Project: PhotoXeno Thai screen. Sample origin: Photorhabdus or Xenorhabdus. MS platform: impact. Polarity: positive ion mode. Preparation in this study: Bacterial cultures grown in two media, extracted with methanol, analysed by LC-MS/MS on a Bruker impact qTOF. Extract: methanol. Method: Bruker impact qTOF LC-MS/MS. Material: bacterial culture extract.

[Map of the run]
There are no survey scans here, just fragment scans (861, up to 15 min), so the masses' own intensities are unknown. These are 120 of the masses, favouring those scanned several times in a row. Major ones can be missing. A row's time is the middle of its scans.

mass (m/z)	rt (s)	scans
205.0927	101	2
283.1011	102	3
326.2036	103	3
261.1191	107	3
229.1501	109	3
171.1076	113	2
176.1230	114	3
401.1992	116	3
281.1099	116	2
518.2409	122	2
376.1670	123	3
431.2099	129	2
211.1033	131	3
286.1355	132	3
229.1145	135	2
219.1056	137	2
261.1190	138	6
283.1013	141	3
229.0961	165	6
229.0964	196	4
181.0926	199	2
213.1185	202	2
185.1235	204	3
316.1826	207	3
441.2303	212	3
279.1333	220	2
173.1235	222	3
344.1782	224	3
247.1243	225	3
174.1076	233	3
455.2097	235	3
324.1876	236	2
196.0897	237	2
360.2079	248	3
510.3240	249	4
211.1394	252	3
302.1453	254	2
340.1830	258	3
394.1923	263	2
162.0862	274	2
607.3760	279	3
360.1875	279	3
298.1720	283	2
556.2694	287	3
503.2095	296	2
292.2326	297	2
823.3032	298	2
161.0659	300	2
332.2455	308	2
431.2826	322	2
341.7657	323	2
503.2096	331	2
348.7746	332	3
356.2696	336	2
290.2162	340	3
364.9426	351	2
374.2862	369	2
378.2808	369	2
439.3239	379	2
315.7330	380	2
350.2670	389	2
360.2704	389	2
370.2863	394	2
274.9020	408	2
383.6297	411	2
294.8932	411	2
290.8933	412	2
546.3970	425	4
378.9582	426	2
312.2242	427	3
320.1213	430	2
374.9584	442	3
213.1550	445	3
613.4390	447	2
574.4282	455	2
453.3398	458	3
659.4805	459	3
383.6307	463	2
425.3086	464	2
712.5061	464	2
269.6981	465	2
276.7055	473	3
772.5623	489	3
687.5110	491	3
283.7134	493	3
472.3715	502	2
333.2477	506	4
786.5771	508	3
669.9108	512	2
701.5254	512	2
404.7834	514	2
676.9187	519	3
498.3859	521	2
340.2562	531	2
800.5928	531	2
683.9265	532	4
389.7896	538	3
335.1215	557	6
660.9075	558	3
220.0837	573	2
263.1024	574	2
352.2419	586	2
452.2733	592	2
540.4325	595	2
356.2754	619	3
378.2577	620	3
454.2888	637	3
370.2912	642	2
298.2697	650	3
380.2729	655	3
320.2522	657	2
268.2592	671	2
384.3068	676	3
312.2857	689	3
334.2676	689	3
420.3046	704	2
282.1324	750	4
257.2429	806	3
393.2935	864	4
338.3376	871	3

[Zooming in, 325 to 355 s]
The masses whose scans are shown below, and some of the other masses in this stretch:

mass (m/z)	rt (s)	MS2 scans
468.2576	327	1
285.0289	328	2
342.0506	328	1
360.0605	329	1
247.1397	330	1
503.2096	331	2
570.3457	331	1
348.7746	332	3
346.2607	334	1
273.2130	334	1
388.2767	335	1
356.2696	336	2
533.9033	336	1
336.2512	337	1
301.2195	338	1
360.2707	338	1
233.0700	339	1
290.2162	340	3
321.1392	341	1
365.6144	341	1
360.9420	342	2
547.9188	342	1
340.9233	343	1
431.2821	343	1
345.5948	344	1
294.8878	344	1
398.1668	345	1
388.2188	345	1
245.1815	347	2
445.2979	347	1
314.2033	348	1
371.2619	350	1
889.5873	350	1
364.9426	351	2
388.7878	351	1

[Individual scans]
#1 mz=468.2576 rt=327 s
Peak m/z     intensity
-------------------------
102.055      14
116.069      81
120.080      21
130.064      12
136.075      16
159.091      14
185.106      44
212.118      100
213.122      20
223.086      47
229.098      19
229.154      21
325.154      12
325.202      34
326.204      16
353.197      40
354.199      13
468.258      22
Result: Fragments with one fitting formula: 116.069 C5H10NO2+, 102.055 C4H8NO2+. No formula scored well. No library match.

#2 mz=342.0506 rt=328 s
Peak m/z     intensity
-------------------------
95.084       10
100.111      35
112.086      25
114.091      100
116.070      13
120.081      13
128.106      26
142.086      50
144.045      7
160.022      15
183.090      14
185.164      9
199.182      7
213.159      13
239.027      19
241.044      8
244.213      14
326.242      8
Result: Tentative composition C16H12N3O4S+. This scan alone may not settle the call.

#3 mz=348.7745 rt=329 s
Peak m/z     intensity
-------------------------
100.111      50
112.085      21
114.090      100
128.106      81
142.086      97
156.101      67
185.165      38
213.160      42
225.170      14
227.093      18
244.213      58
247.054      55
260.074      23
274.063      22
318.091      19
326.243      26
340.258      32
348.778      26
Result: Fragments with one fitting formula: 100.111 C6H14N+. No formula scored well. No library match.

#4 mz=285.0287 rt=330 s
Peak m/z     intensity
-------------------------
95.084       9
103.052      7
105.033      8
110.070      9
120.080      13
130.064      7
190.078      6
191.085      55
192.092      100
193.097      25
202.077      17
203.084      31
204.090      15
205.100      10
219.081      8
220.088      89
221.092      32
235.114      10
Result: Reads as calcium adduct ion (CaC10H14N2O3Cl+). Confidence 0.60.

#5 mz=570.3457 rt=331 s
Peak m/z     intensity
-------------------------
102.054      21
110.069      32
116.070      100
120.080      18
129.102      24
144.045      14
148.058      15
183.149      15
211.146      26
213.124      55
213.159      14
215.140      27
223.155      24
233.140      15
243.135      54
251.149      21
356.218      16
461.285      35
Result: Fragments with one fitting formula: 116.070 C5H10NO2+, 102.054 C4H8NO2+. No formula scored well. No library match.

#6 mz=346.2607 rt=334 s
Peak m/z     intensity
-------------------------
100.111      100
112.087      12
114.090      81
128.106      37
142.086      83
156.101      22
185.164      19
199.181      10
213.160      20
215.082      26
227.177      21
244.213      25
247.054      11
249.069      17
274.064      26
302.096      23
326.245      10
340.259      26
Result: Fragments with one fitting formula: 100.111 C6H14N+. No formula scored well. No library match.

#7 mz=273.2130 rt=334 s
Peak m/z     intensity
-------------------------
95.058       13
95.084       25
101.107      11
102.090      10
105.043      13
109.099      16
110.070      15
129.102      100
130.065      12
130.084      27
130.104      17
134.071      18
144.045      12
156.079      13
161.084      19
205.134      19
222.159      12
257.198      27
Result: Fragments with one fitting formula: 101.107 C5H13N2+. Tentative formulas, best first: C14H29N2O3+, score 0.10. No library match.

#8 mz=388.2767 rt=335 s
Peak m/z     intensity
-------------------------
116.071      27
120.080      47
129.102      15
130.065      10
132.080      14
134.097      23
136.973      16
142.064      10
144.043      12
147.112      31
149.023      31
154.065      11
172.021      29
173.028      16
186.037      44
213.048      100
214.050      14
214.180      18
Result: C19H38N3O5+; most likely C19H37N3O5 as [M+H]+. No structure assigned. This scan alone may not settle the call. Confidence 0.75.
Fragment ions: 214.180 C12H24NO2+ (C7H14N2O3 lost) | 186.037 C7H8NO5+ | 172.021 C6H6NO5+ | 154.065 C11H8N+ | 149.023 C8H5O3+ | 147.112 C6H15N2O2+ | 144.043 C9H6NO+ | 142.064 C10H8N+ | 134.097 C9H12N+ | 132.080 C9H10N+ | 130.065 C9H8N+ | 120.080 C8H10N+ | 116.071 C5H10NO2+
Possible structures for C19H37N3O5 [M+H]+ (probability): CCCCCC(O)CC(=O)NC(C(=O)NC(CCCCN)C(=O)O)C(C)C (in silico), p=0.14 | not listed, p=0.86

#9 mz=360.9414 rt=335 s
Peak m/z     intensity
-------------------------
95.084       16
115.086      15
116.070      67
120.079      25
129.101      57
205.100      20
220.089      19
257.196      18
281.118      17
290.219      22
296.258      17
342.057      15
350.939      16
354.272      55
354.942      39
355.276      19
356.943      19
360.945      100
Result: Fragments with one fitting formula: 116.070 C5H10NO2+, 115.086 C5H11N2O+. No formula scored well. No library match.

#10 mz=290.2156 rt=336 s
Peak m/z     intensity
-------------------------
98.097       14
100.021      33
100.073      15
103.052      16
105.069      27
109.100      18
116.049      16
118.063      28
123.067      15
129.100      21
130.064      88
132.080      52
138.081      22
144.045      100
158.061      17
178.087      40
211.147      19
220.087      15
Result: Fragments with one fitting formula: 98.097 C6H12N+. No formula scored well. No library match.

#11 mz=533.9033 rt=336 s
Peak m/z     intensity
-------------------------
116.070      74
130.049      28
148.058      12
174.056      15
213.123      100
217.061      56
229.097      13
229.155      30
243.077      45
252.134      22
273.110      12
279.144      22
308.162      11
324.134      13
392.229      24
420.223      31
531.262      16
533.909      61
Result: Fragments with one fitting formula: 116.070 C5H10NO2+. No formula scored well. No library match.

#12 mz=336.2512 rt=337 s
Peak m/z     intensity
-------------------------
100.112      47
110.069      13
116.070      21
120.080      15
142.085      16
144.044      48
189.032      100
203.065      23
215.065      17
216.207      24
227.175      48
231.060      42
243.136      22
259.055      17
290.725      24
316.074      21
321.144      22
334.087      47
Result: Tentative composition C20H34NO3+. Some main peaks are unassigned, so the spectrum may be mixed.

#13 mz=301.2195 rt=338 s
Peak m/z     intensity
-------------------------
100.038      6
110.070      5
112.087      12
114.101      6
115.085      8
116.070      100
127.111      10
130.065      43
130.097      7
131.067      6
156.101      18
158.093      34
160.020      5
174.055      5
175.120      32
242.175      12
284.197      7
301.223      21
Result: Tentative composition C14H29N4O3+. This scan alone may not settle the call. Confidence 0.66.
Fragment ions: 301.223 C14H29N4O3+ precursor | 284.197 C14H26N3O3+ (NH3 lost) | 242.175 C13H24NO3+ (CH5N3 lost) | 158.093 C6H12N3O2+ (C8H17NO lost) | 156.101 C8H14NO2+ (C6H15N3O lost) | 130.097 C5H12N3O+ (C9H17NO2 lost) | 130.065 C9H8N+ | 127.111 C8H15O+ (C6H14N4O2 lost) | 116.070 C5H10NO2+ (C9H19N3O lost) | 115.085 C5H11N2O+ (C9H18N2O2 lost) | 114.101 C5H12N3+ (C9H17NO3 lost) | 112.087 C5H10N3+ (C9H19NO3 lost) | 110.070 C5H8N3+ (C9H21NO3 lost) | 100.038 C4H6NO2+

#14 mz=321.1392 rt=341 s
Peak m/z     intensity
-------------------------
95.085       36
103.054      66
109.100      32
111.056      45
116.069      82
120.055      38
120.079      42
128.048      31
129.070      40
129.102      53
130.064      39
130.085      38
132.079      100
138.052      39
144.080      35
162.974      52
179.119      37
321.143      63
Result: Fragments with one fitting formula: 116.069 C5H10NO2+, 111.056 C5H7N2O+. No formula scored well. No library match.

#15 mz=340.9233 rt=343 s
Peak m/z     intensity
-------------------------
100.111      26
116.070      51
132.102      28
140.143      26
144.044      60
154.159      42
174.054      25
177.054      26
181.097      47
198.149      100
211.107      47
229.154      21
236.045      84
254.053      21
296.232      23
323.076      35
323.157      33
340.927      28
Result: Fragments with one fitting formula: 140.143 C9H18N+, 116.070 C5H10NO2+, 100.111 C6H14N+. No formula scored well. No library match.

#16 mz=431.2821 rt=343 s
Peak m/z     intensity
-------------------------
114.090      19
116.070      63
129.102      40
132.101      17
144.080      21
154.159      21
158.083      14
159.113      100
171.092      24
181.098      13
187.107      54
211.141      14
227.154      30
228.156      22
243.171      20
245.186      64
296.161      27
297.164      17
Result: Fragments with one fitting formula: 154.159 C10H20N+, 116.070 C5H10NO2+. No formula scored well. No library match.

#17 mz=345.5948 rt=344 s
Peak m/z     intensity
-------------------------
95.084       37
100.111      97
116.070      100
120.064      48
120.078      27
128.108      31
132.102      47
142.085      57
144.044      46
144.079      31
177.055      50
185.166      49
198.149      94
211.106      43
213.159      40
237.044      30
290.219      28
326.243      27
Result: Fragments with one fitting formula: 120.064 C4H10NO3+, 116.070 C5H10NO2+, 100.111 C6H14N+. No formula scored well. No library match.

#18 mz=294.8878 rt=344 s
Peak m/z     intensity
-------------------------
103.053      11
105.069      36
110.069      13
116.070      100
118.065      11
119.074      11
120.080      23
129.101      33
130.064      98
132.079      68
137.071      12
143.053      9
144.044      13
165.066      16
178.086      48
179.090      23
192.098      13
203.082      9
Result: No formula scored well. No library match.

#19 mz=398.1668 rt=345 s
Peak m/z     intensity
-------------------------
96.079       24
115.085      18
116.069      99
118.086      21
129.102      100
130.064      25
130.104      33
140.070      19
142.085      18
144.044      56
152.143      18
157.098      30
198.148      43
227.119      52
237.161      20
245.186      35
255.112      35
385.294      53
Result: Fragments with one fitting formula: 118.086 C5H12NO2+, 116.069 C5H10NO2+, 115.085 C5H11N2O+. Tentative formulas, best first: C21H24N3O5+, score 0.10. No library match.

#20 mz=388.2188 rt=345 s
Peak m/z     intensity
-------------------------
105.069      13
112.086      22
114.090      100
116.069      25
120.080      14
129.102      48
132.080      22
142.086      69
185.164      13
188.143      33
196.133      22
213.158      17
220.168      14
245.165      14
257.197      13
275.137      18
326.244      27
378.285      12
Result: Tentative composition C21H30N3O4+. This scan alone may not settle the call. Confidence 0.69.
Fragment ions: 275.137 C15H19N2O3+ (C6H11NO lost) | 245.165 C15H21N2O+ (C6H9NO3 lost) | 220.168 C14H22NO+ (C7H8N2O3 lost) | 213.158 C11H21N2O2+ (C10H9NO2 lost) | 196.133 C11H18NO2+ (C10H12N2O2 lost) | 188.143 C13H18N+ | 185.164 C10H21N2O+ | 142.086 C7H12NO2+ | 132.080 C9H10N+ | 120.080 C8H10N+ | 116.069 C5H10NO2+ | 114.090 C6H12NO+ | 112.086 C5H10N3+ | 105.069 C8H9+

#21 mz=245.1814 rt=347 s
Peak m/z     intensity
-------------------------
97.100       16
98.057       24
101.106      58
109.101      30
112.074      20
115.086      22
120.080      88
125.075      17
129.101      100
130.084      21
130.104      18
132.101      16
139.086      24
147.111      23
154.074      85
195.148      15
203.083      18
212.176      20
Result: Fragments with one fitting formula: 101.106 C5H13N2+. No formula scored well. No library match.

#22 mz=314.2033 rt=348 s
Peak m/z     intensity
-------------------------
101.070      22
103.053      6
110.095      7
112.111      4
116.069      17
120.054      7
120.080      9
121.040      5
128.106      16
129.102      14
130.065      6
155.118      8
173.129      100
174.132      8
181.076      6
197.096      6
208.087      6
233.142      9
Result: Tentative composition C15H28N3O4+. The call may need more than this one scan. Confidence 0.59.
Fragment ions: 173.129 C8H17N2O2+ (C7H11NO2 lost) | 155.118 C8H15N2O+ (C7H13NO3 lost) | 130.065 C9H8N+ | 128.106 C7H14NO+ (C8H14N2O3 lost) | 121.040 C6H5N2O+ | 120.080 C8H10N+ (C7H18N2O4 lost) | 120.054 C6H6N3+ | 116.069 C5H10NO2+ (C10H18N2O2 lost) | 112.111 C7H14N+ | 110.095 C7H12N+ | 103.053 C8H7+ | 101.070 C4H9N2O+

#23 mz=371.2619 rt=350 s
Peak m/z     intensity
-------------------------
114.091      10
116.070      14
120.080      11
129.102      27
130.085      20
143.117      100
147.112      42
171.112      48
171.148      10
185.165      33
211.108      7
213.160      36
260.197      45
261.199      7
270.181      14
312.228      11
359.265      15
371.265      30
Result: Fragments with one fitting formula: 116.070 C5H10NO2+. Tentative formulas, best first: C18H35N4O4+, score 0.12. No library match.

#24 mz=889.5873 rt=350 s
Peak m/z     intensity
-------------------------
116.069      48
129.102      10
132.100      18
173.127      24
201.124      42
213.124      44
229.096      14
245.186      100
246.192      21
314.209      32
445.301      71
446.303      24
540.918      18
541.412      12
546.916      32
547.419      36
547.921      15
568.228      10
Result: Tentative composition C42H81N8O12+. This scan alone may not settle the call. Confidence 0.88.
Fragment ions: 229.096 C13H13N2O2+ | 201.124 C9H17N2O3+ | 173.127 C8H17N2O2+ | 116.069 C5H10NO2+

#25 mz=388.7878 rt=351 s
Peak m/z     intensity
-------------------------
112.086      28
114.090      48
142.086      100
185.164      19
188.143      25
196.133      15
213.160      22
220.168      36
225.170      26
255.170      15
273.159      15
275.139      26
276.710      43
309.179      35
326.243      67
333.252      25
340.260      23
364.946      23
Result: No formula scored well. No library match.

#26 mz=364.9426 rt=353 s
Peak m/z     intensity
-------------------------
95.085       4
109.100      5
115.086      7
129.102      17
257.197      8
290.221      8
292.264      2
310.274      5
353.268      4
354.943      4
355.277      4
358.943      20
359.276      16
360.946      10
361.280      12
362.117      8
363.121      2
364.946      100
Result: Fragments with one fitting formula: 115.086 C5H11N2O+. No formula scored well. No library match.

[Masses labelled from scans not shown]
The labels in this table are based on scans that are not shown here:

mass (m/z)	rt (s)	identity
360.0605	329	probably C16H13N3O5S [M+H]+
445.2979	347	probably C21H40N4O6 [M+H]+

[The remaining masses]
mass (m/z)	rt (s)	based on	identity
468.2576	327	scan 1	unknown
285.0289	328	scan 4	probably a calcium adduct ion
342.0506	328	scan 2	tentatively C16H12N3O4S+
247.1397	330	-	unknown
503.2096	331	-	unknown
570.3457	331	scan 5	unknown
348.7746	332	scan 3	unknown
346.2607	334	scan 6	unknown
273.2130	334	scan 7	unknown
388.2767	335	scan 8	probably C19H37N3O5 [M+H]+
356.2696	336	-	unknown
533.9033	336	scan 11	unknown
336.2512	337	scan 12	tentatively C20H34NO3+ (the spectrum may be mixed)
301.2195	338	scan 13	tentatively C14H29N4O3+
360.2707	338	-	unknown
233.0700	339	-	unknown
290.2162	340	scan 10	unknown
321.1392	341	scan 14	unknown
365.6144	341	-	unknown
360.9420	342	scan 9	unknown
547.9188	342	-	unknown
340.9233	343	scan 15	unknown
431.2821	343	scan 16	unknown
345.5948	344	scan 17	unknown
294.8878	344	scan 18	unknown
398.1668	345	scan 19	unknown
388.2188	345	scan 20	tentatively C21H30N3O4+
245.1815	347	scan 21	unknown
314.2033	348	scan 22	tentatively C15H28N3O4+
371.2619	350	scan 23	unknown
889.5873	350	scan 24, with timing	probably [2M+H]+ of the molecule that gives 445.2979 (C21H40N4O6)
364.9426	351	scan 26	unknown
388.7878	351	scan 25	unknown

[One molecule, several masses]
- At 347 s, 2 masses probably come from one molecule, C21H40N4O6: 445.2979 [M+H]+ and 889.5873 [2M+H]+.